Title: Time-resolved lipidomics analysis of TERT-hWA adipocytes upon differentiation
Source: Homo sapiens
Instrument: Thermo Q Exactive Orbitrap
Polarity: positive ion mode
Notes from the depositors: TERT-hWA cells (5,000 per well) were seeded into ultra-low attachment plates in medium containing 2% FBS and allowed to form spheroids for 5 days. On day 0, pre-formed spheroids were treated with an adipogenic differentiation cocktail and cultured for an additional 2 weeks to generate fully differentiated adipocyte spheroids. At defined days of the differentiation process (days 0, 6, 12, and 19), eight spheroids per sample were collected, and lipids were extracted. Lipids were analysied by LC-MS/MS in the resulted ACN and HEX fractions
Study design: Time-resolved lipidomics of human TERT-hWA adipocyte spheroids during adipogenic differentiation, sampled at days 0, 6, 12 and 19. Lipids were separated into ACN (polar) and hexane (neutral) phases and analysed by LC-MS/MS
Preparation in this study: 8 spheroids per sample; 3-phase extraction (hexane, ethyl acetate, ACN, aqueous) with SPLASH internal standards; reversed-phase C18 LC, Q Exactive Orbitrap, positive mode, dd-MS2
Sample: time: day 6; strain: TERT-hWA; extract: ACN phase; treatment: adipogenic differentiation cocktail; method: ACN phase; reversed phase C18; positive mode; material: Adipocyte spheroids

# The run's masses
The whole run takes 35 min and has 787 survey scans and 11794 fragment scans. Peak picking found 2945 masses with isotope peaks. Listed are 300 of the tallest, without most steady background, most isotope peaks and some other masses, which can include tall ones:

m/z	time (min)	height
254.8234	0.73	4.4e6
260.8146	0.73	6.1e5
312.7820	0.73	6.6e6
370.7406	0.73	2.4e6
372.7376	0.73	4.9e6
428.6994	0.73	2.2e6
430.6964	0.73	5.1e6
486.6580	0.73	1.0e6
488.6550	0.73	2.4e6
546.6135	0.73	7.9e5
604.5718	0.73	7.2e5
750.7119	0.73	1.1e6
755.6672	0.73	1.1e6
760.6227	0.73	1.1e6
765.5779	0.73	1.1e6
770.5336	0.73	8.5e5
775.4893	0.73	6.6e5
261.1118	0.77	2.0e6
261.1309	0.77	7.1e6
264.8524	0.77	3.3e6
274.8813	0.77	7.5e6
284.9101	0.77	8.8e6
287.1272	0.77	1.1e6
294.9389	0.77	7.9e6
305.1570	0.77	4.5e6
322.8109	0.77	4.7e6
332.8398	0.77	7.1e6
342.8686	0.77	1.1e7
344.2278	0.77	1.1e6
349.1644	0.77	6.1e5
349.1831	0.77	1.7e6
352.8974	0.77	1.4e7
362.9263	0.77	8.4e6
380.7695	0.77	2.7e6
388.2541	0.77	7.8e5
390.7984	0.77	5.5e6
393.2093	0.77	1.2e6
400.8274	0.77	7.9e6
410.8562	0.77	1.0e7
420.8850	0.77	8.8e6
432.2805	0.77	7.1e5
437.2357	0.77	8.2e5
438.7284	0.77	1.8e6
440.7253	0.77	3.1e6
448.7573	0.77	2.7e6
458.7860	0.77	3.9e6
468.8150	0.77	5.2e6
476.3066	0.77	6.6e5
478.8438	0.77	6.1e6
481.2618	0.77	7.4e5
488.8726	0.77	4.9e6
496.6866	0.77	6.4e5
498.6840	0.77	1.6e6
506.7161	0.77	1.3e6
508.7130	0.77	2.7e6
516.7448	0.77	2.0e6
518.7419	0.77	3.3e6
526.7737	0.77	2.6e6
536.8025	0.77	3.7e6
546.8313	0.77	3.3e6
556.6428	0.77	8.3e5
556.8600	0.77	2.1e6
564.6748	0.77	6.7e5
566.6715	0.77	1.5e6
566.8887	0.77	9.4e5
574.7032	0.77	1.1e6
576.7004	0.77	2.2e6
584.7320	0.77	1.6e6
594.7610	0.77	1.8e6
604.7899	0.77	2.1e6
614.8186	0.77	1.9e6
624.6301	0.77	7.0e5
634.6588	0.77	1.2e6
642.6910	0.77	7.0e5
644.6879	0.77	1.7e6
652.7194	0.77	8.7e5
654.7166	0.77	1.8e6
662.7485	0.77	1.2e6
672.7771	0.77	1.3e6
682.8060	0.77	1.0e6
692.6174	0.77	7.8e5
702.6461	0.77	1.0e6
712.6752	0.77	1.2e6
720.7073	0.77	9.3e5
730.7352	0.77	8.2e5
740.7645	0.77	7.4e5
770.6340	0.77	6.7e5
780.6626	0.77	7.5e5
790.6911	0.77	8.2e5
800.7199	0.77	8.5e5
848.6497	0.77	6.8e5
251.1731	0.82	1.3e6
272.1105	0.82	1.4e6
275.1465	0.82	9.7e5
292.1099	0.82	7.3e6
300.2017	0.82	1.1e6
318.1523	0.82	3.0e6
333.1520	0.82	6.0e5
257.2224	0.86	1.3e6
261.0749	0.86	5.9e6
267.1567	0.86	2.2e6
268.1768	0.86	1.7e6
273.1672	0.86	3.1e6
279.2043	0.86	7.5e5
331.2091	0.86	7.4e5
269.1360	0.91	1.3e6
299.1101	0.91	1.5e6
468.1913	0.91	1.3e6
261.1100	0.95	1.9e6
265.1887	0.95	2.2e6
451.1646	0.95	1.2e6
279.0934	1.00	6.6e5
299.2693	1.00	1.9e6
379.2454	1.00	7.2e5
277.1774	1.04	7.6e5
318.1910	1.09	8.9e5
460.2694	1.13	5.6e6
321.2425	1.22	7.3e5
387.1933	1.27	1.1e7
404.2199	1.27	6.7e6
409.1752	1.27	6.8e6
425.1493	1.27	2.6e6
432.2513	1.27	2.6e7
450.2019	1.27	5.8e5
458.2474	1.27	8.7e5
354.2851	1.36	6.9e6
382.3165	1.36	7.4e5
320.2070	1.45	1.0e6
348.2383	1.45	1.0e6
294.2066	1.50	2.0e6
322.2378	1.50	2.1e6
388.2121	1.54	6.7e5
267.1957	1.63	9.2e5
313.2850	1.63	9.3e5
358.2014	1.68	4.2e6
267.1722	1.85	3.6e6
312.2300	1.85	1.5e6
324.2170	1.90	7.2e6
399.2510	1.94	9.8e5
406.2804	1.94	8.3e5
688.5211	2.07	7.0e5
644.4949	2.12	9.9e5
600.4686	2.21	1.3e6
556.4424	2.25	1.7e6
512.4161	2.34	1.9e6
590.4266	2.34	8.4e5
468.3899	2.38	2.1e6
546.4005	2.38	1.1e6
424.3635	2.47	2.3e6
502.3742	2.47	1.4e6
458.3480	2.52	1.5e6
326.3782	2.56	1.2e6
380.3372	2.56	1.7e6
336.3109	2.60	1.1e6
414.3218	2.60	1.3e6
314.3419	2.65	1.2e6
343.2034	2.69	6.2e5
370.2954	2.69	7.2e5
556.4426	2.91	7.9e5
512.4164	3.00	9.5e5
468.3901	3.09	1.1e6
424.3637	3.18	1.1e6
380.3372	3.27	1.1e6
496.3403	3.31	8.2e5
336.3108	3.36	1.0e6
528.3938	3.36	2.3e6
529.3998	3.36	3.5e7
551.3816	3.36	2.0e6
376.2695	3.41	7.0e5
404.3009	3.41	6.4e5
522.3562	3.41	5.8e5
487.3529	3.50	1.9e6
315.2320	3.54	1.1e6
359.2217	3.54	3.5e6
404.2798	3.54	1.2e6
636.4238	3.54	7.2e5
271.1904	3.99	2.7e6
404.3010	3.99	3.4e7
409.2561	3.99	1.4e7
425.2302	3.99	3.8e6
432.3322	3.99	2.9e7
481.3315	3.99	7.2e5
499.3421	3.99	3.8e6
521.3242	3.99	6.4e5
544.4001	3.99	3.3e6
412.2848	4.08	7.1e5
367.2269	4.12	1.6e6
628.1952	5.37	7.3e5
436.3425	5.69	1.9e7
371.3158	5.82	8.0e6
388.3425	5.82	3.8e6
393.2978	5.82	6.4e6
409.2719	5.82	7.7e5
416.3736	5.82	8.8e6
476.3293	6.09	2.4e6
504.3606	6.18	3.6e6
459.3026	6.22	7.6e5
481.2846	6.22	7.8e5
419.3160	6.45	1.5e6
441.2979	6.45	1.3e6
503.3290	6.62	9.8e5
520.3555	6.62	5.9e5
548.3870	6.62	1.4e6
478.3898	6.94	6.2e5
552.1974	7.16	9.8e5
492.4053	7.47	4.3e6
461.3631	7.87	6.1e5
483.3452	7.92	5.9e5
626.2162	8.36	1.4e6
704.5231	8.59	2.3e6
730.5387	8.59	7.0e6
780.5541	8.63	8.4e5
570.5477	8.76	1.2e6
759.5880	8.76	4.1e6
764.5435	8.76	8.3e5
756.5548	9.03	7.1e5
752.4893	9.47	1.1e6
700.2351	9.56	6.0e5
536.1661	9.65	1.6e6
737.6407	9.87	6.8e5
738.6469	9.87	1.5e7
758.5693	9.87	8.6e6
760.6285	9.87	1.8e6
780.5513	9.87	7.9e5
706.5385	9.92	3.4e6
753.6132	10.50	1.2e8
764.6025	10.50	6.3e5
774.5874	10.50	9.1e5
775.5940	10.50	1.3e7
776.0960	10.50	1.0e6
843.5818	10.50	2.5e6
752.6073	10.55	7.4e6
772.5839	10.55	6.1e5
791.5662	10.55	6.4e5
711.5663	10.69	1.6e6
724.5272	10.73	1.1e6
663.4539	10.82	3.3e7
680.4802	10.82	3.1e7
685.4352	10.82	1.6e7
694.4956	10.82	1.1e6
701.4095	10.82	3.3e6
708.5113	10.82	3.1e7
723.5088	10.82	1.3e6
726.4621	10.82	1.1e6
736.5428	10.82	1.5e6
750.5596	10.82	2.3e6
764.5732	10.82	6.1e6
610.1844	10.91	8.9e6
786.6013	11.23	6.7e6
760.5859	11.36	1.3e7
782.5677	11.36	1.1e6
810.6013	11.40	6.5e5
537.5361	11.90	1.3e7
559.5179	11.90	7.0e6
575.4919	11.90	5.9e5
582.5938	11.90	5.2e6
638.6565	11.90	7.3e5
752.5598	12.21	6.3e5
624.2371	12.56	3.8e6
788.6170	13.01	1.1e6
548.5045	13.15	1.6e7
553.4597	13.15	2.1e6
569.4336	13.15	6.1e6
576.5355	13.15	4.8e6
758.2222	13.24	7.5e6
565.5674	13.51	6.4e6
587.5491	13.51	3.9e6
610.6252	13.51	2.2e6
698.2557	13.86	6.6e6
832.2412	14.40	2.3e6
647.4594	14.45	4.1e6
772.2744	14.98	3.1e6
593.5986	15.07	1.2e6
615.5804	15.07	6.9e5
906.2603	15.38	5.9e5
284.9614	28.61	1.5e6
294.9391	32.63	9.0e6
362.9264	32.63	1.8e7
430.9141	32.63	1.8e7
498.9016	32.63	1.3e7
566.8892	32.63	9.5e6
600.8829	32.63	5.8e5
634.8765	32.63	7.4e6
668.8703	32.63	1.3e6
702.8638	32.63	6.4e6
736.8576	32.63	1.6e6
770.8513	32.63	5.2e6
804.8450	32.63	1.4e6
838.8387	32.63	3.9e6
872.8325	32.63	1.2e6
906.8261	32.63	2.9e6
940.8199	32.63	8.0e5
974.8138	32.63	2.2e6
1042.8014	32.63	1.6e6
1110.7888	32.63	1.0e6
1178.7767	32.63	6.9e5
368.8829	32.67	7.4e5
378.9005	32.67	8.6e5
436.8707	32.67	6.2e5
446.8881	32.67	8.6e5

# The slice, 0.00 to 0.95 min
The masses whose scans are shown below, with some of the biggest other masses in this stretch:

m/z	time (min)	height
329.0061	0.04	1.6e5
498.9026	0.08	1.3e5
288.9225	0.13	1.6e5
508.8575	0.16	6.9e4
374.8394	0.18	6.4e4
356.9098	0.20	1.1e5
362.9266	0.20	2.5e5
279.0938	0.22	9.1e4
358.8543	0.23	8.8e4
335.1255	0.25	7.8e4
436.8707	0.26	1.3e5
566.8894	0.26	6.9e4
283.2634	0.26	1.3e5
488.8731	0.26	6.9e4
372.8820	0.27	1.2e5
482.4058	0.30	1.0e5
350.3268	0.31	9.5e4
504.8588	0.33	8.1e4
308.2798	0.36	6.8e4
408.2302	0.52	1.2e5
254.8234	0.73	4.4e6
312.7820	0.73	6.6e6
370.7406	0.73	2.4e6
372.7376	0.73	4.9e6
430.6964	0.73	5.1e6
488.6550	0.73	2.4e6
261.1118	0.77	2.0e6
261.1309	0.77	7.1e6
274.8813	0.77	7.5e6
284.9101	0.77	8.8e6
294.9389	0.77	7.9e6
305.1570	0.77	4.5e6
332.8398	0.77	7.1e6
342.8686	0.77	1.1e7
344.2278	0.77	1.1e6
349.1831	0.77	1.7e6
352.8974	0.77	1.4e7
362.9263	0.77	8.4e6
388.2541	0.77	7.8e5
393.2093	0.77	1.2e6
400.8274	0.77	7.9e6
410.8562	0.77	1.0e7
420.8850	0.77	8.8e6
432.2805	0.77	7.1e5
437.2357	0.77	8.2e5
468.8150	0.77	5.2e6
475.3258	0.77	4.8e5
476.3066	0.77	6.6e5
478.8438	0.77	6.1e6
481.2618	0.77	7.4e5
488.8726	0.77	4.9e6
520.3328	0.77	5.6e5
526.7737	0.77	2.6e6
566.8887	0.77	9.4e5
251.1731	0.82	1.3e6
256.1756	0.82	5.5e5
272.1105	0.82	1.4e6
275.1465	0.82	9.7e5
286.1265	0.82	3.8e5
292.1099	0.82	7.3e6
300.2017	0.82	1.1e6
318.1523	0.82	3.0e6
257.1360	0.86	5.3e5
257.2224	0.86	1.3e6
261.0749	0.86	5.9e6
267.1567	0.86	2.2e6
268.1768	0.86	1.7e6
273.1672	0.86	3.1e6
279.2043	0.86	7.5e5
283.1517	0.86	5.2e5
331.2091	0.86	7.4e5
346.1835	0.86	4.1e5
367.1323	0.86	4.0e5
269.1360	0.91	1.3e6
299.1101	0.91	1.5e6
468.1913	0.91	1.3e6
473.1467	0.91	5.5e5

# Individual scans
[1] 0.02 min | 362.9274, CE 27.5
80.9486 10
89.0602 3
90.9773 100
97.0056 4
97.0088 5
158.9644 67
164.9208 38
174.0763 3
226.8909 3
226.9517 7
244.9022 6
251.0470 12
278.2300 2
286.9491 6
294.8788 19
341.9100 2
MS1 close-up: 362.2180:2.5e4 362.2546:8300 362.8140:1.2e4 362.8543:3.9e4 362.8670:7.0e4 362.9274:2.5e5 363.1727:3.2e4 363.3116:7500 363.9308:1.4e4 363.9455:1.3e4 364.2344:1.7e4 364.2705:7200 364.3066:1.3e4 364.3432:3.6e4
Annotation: Likely salt cluster ion.

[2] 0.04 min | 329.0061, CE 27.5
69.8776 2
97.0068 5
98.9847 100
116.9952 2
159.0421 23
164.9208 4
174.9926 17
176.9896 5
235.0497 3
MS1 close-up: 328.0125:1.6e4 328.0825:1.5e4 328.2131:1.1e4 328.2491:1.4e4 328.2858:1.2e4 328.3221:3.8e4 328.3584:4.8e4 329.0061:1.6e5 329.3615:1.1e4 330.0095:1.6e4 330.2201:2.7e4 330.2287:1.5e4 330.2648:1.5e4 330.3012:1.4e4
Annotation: Ion formula probably C9H19Cl3O4P+. What was isolated is the M+2 isotope of that ion.

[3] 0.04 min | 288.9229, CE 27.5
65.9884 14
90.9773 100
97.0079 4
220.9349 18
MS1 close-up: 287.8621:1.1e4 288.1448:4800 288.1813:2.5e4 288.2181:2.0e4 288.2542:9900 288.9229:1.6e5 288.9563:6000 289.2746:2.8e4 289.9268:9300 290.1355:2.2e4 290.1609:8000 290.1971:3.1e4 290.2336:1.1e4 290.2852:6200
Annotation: Likely inorganic or metal-containing ion. This scan alone may not settle the call.

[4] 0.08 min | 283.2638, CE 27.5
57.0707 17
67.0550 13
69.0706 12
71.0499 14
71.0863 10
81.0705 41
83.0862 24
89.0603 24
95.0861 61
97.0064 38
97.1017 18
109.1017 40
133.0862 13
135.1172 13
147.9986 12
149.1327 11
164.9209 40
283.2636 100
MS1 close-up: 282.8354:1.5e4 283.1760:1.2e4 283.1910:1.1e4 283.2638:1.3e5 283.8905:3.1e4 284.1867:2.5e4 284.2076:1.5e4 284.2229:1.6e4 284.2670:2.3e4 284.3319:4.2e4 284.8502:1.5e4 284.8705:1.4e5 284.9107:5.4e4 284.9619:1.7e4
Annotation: Likely formula C18H34O2 ([M+H]+, ion C18H35O2+).
Assigned peaks:
- m/z 57.0707 C4H9+
- m/z 67.0550 C5H7+
- m/z 69.0706 C5H9+
- m/z 71.0499 C4H7O+
- m/z 71.0863 C5H11+
- m/z 81.0705 C6H9+
- m/z 83.0862 C6H11+
- m/z 95.0861 C7H11+
- m/z 97.1017 C7H13+
- m/z 109.1017 C8H13+
- m/z 135.1172 C10H15+
- m/z 149.1327 C11H17+
- m/z 283.2636 C18H35O2+ (precursor)

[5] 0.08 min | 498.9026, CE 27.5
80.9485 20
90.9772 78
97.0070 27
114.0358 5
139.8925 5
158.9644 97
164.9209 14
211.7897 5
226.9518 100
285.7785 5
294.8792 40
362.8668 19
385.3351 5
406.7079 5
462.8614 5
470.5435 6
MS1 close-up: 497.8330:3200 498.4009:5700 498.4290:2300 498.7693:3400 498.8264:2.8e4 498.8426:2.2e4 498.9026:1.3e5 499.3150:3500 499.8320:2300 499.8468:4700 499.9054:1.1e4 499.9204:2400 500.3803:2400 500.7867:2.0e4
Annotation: Likely salt cluster ion.

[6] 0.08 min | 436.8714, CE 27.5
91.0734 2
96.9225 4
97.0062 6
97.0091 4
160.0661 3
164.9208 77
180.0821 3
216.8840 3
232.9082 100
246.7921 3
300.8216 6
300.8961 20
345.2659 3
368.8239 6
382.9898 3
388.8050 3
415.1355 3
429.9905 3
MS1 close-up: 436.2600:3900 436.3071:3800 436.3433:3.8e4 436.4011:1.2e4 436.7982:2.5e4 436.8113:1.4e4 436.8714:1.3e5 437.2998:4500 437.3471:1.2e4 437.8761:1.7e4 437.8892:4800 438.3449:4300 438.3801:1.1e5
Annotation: Likely inorganic or metal-containing ion.

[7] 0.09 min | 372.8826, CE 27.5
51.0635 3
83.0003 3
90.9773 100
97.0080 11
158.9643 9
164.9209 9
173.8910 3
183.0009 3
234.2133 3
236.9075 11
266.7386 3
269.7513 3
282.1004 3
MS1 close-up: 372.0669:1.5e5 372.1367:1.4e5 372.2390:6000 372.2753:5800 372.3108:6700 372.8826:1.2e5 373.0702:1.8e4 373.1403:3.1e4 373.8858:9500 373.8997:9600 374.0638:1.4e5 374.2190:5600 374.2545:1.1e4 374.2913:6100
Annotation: Likely inorganic or metal-containing ion.

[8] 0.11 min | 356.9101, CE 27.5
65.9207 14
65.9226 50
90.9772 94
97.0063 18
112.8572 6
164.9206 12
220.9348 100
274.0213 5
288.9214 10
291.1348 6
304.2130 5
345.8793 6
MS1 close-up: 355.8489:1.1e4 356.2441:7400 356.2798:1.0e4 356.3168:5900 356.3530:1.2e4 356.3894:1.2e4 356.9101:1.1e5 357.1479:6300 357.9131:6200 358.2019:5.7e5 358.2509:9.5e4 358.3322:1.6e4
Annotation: Likely inorganic or metal-containing ion.

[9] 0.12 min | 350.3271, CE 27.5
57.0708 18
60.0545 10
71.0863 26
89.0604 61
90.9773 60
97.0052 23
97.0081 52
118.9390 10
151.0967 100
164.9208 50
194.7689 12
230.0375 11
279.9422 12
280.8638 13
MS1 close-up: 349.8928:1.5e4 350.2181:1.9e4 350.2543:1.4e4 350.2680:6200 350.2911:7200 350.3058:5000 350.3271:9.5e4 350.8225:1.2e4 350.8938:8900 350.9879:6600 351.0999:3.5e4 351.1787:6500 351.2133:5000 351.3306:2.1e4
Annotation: [M+NH4]+ of C19H40O4; a weak lead is 2-[2-(2-tridecoxyethoxy)ethoxy]ethanol, CCCCCCCCCCCCCOCCOCCOCCO or something close to it. Much of the strong signal is not assigned to this ion.

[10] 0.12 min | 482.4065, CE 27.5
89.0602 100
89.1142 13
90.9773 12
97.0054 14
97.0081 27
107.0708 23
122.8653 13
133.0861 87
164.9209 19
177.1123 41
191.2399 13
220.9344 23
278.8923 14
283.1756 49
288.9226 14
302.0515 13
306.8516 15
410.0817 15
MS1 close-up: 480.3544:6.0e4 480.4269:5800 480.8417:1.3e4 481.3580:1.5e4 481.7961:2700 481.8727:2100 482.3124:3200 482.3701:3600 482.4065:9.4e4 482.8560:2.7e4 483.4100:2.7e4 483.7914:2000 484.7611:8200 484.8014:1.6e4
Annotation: Likely formula C25H52O7 ([M+NH4]+, ion C25H56NO7+). This scan alone may not settle the call.
Chance of each structure for C25H52O7 [M+NH4]+:
- CCCCCCCCCCCCCOCCOCCOCCOCCOCCOCCO: 0.21
- CCCCCCCCCCCC(C)OCCOCCOCCOCCOCCOCCO (in silico): 0.05
- other: 0.74
Assigned peaks:
- m/z 107.0708 C4H11O3+
- m/z 283.1756 C12H27O7+

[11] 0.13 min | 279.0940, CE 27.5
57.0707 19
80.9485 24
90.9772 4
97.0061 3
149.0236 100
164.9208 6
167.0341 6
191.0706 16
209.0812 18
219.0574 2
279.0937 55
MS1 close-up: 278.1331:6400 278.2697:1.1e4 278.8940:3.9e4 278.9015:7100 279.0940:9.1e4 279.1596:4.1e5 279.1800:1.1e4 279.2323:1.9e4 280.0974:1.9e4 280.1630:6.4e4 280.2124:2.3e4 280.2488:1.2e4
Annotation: Ion formula probably C18H16OP+. Much of the strong signal is not assigned to this ion. The spectrum may be mixed.

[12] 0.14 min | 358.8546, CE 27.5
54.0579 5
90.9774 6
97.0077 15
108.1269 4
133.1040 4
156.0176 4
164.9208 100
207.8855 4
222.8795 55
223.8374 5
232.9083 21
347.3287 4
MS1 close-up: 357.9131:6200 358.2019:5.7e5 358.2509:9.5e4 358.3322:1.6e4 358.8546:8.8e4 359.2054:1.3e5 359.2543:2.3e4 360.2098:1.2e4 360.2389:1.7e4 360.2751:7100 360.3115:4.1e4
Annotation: Likely inorganic or metal-containing ion. The spectrum may be mixed.

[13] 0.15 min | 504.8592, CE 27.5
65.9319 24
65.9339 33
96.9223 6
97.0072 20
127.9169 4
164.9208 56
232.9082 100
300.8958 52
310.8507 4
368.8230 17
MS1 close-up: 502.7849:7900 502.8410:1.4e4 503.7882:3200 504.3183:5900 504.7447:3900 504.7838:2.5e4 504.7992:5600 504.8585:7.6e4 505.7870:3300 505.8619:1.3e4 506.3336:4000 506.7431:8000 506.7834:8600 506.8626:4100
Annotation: Likely inorganic or metal-containing ion.

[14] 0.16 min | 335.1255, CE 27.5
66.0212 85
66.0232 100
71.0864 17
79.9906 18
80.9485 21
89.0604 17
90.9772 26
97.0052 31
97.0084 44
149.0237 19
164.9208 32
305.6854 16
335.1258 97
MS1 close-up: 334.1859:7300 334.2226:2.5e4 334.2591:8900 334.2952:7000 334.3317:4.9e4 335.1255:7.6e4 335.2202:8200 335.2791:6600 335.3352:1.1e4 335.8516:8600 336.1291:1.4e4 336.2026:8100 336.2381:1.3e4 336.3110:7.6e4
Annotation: Composition C19H20NaO4+; not identified further. This ion alone may not settle the call. Much of the strong signal is not assigned to this ion.

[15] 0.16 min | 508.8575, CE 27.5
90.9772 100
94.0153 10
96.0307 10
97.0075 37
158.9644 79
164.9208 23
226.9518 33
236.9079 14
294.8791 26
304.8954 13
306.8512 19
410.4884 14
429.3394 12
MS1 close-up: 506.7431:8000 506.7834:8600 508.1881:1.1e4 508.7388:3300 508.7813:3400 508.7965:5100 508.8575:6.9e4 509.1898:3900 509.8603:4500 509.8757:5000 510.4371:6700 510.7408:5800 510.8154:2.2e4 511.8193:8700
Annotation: Likely inorganic or metal-containing ion.

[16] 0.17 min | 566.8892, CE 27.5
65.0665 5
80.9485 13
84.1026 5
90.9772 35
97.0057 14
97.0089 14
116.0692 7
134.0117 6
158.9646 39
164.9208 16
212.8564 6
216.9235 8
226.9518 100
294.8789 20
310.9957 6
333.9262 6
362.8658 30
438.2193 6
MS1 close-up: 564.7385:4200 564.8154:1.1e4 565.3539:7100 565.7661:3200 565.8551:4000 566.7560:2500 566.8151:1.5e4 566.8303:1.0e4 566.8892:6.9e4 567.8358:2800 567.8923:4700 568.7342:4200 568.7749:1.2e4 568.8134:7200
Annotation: Likely salt cluster ion.

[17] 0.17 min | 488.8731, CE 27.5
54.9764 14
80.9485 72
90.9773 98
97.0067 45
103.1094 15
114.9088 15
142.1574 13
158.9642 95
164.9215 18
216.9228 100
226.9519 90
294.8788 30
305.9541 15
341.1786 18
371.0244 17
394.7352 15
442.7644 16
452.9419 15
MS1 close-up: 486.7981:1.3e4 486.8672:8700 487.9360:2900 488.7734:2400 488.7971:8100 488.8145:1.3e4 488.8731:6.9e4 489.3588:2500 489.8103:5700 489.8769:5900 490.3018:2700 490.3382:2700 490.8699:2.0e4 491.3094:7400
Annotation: Likely inorganic or metal-containing ion.

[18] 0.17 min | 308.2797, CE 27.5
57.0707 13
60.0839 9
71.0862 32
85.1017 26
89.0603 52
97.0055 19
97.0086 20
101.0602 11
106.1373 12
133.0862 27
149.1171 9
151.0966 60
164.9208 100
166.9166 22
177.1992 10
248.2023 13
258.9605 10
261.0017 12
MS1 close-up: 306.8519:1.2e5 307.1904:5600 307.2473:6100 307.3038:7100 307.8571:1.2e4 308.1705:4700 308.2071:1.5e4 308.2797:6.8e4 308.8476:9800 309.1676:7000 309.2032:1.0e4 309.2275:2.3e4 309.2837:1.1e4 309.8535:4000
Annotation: Likely formula C16H34O4 ([M+NH4]+, ion C16H38NO4+).
Chance of each structure for C16H34O4 [M+NH4]+:
- 2-[2-(2-decoxyethoxy)ethoxy]ethanol, CCCCCCCCCCOCCOCCOCCO: 0.21
- 2-[2-(2-decan-2-yloxyethoxy)ethoxy]ethanol, CCCCCCCCC(C)OCCOCCOCCO: 0.16
- 2-[2-[2-(3-methylnonoxy)ethoxy]ethoxy]ethanol, CCCCCCC(C)CCOCCOCCOCCO: 0.03
- 2-[2-(2-decan-3-yloxyethoxy)ethoxy]ethanol, CCCCCCCC(CC)OCCOCCOCCO: 0.03
- other: 0.57
Assigned peaks:
- m/z 57.0707 C4H9+
- m/z 71.0862 C5H11+
- m/z 85.1017 C6H13+
- m/z 101.0602 C5H9O2+
- m/z 149.1171 C7H17O3+
- m/z 151.0966 C6H15O4+

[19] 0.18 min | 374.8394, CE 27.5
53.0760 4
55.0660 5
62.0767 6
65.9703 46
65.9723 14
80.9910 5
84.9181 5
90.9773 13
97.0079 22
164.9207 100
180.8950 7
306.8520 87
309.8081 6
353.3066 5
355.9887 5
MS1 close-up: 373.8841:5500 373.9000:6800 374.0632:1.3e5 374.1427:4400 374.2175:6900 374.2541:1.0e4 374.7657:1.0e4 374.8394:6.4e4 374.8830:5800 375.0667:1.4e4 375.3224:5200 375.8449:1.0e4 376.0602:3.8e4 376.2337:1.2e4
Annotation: Likely inorganic or metal-containing ion.

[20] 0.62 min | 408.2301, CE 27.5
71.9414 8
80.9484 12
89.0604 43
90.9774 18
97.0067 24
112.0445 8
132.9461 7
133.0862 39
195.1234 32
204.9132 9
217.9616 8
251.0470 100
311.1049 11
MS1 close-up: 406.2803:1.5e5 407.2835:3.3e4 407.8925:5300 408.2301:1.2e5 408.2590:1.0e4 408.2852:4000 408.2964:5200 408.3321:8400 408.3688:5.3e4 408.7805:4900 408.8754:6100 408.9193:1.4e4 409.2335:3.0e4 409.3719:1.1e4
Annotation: Small ions: 133.0862 C6H13O3+, 89.0604 C4H9O2+. Commonly read as 133.0862 (polyethylene glycol unit), 89.0604 (polyethylene glycol unit), though other structures fit. No formula scored well. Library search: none.

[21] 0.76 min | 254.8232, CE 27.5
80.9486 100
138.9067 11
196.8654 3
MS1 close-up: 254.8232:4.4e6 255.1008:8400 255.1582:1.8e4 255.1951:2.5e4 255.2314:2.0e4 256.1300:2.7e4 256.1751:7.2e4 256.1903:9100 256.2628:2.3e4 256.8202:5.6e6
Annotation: Likely inorganic or metal-containing ion.

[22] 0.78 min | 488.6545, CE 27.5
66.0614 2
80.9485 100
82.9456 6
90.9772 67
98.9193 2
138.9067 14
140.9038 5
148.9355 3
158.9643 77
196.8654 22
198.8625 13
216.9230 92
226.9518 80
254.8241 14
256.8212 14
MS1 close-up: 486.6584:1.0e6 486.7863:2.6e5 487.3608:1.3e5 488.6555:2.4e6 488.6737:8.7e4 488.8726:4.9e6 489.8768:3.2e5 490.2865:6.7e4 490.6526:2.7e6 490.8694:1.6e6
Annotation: Likely inorganic or metal-containing ion. The spectrum may be mixed.

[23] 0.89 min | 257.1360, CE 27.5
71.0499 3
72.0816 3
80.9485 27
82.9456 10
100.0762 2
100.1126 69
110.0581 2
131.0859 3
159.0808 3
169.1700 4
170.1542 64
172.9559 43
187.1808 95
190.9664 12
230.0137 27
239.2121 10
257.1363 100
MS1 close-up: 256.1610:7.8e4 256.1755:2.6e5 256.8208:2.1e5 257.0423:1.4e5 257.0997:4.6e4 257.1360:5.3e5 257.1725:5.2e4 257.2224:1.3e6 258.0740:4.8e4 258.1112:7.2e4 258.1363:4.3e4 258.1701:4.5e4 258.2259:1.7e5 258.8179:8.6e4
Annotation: Small ions: 100.1126 C6H14N+. No formula scored well. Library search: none. The spectrum may be mixed.

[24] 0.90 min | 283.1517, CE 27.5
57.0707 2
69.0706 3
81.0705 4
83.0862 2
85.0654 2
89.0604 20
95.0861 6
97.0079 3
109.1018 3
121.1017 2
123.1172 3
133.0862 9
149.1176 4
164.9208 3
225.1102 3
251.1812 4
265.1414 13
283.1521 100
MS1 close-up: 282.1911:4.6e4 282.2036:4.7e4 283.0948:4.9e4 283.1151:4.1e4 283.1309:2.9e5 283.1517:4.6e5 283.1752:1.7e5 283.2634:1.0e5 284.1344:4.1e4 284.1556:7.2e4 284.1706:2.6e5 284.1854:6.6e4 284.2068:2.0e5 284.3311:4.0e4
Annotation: Ion formula probably C13H24NaO5+. This scan alone may not settle the call. The spectrum may be mixed.
Assigned peaks:
- m/z 57.0707 C4H9+
- m/z 69.0706 C5H9+
- m/z 81.0705 C6H9+
- m/z 83.0862 C6H11+
- m/z 85.0654 C5H9O+
- m/z 89.0604 C4H9O2+
- m/z 95.0861 C7H11+
- m/z 109.1018 C8H13+
- m/z 121.1017 C9H13+
- m/z 123.1172 C9H15+
- m/z 133.0862 C6H13O3+
- m/z 149.1176 C7H17O3+
- m/z 225.1102 C10H18NaO4+ (loss of C3H6O)
- m/z 265.1414 C13H22NaO4+ (loss of H2O)
- m/z 283.1521 C13H24NaO5+ (precursor)

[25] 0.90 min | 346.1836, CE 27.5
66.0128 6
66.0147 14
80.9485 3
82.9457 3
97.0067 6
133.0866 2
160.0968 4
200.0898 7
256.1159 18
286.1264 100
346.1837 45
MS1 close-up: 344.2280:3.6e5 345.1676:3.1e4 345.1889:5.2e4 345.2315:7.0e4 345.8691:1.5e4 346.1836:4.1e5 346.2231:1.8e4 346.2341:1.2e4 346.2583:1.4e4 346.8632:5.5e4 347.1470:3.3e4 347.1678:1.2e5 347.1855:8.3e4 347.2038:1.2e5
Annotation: Ion formula probably C14H29NNaO7+. This ion alone may not settle the call.
Assigned peaks:
- m/z 200.0898 C7H15NNaO4+
- m/z 256.1159 C10H19NNaO5+ (loss of C4H10O2)
- m/z 286.1264 C11H21NNaO6+ (loss of C3H8O)
- m/z 346.1837 C14H29NNaO7+ (precursor)

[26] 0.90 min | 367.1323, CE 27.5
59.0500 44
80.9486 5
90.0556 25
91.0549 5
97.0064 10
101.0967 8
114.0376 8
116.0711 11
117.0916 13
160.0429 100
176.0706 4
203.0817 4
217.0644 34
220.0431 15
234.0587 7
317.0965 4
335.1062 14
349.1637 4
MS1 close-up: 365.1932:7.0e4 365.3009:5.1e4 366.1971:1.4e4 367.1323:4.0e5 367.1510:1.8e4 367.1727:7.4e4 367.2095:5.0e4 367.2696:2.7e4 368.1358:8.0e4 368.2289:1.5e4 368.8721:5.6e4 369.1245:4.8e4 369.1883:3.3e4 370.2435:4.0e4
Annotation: [M+H]+ of C17H22N2O5S; best candidate, uncertain: COC(=O)C(NC(=O)Cc1ccccc1)C1NC(C(=O)O)C(C)(C)S1.
Chance of each structure for C17H22N2O5S [M+H]+:
- COC(=O)C(NC(=O)Cc1ccccc1)C1NC(C(=O)O)C(C)(C)S1: 0.62
- other: 0.38
Assigned peaks:
- m/z 59.0500 C3H7O+
- m/z 90.0556 C3H8NO2+
- m/z 91.0549 C7H7+
- m/z 101.0967 C6H13O+
- m/z 114.0376 C5H8NS+
- m/z 116.0711 C5H10NO2+
- m/z 117.0916 C6H13O2+
- m/z 160.0429 C6H10NO2S+
- m/z 176.0706 C10H10NO2+
- m/z 203.0817 C11H11N2O2+
- m/z 220.0431 C11H10NO2S+
- m/z 234.0587 C12H12NO2S+
- m/z 317.0965 C16H17N2O3S+
- m/z 335.1062 C16H19N2O4S+ (loss of CH4O)

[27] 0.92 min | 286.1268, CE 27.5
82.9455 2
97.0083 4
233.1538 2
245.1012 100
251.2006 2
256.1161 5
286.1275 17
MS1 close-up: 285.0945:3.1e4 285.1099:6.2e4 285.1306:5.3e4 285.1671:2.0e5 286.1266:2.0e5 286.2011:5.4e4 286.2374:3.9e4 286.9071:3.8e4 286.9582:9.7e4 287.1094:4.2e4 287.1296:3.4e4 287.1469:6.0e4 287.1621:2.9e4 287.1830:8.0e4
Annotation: Ion formula probably C11H21NNaO6+. This ion alone may not settle the call.

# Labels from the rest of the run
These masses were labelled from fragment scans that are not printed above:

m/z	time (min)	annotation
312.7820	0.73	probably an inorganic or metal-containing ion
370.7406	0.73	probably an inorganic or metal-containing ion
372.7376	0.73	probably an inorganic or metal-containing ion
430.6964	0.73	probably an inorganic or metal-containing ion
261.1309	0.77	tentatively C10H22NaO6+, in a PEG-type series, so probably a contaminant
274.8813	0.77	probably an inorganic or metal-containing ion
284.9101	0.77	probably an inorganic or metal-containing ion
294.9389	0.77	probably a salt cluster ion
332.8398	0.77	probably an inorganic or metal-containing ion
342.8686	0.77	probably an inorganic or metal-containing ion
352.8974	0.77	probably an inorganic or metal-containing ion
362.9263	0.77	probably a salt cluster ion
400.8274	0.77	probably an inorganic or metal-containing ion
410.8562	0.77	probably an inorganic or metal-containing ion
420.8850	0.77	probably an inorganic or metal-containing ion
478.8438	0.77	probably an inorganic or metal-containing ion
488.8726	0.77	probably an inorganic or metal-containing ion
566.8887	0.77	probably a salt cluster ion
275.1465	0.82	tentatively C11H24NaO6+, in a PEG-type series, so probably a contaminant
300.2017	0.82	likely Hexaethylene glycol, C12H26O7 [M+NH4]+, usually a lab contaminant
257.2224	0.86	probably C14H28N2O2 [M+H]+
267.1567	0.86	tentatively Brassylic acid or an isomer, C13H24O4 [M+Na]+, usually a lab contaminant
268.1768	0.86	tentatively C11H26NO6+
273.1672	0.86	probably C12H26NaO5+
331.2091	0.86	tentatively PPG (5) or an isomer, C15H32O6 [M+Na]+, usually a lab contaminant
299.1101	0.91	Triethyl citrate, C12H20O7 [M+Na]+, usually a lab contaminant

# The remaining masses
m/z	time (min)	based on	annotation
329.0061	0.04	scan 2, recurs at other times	perhaps an isotope peak of C9H19Cl3O4P+ (perhaps background, or a peak's tail)
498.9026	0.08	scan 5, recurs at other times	probably a salt cluster ion (perhaps background, or a peak's tail)
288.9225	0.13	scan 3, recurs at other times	probably an inorganic or metal-containing ion (perhaps background, or a peak's tail)
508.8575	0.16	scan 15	probably an inorganic or metal-containing ion
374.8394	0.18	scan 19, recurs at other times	probably an inorganic or metal-containing ion (perhaps background, or a peak's tail)
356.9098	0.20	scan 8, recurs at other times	probably an inorganic or metal-containing ion (perhaps background, or a peak's tail)
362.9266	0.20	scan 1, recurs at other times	probably a salt cluster ion (perhaps background, or a peak's tail)
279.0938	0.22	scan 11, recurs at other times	tentatively C18H16OP+ (the spectrum may be mixed) (perhaps background, or a peak's tail)
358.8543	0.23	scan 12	probably an inorganic or metal-containing ion
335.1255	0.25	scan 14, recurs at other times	probably C19H20NaO4+ (the spectrum may be mixed) (perhaps background, or a peak's tail)
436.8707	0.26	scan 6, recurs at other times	probably an inorganic or metal-containing ion (perhaps background, or a peak's tail)
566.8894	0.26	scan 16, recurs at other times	probably a salt cluster ion (perhaps background, or a peak's tail)
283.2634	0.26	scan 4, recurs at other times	probably C18H34O2 [M+H]+ (perhaps background, or a peak's tail)
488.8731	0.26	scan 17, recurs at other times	probably an inorganic or metal-containing ion (perhaps background, or a peak's tail)
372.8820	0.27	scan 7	probably an inorganic or metal-containing ion
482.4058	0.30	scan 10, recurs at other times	probably C25H52O7 [M+NH4]+ (perhaps background, or a peak's tail)
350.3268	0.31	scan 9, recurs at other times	tentatively 2-[2-(2-tridecoxyethoxy)ethoxy]ethanol or an isomer, C19H40O4 [M+NH4]+ (the spectrum may be mixed), usually a lab contaminant (perhaps background, or a peak's tail)
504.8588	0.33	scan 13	probably an inorganic or metal-containing ion
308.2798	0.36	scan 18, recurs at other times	probably C16H34O4 [M+NH4]+ (perhaps background, or a peak's tail)
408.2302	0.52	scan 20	unlabelled
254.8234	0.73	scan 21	probably an inorganic or metal-containing ion
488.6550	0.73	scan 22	probably an inorganic or metal-containing ion
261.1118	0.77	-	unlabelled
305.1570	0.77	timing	probably [M+Na]+ of the molecule that gives 300.2017 (likely Hexaethylene glycol), usually a lab contaminant
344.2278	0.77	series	likely an ethoxylated polymer, in a series 44.026 Da apart in neutral mass
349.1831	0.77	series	likely an ethoxylated polymer, in a series 44.026 Da apart in neutral mass
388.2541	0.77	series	likely an ethoxylated polymer, in a series 44.026 Da apart in neutral mass
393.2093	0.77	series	likely an ethoxylated polymer, in a series 44.026 Da apart in neutral mass
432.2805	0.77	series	likely an ethoxylated polymer, in a series 44.026 Da apart in neutral mass
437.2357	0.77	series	likely an ethoxylated polymer, in a series 44.026 Da apart in neutral mass
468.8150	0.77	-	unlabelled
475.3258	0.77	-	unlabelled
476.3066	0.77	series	likely an ethoxylated polymer, in a series 44.026 Da apart in neutral mass
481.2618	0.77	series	likely an ethoxylated polymer, in a series 44.026 Da apart in neutral mass
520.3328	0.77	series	likely an ethoxylated polymer, in a series 44.026 Da apart in neutral mass
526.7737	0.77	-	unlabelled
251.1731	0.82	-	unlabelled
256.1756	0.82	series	likely an ethoxylated polymer, in a series 44.026 Da apart in neutral mass
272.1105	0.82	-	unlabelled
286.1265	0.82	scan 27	tentatively C11H21NNaO6+
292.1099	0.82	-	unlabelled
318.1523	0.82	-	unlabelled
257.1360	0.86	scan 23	unlabelled
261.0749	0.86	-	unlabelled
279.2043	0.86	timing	probably [M+Na]+ of the molecule that gives 257.2224 (C14H28N2O2)
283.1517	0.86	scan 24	tentatively C13H24NaO5+ (the spectrum may be mixed)
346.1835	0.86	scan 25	tentatively C14H29NNaO7+
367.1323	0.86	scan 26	tentatively COC(=O)C(NC(=O)Cc1ccccc1)C1NC(C(=O)O)C(C)(C)S1, C17H22N2O5S [M+H]+
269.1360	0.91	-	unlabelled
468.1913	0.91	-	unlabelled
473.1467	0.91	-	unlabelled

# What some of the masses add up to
- At 0.82 min, 2 masses probably come from one molecule, likely Hexaethylene glycol (C12H26O7), usually a lab contaminant: 300.2017 [M+NH4]+ and 305.1570 [M+Na]+.
- At 0.86 min, 2 masses probably come from one molecule, C14H28N2O2: 257.2224 [M+H]+ and 279.2043 [M+Na]+.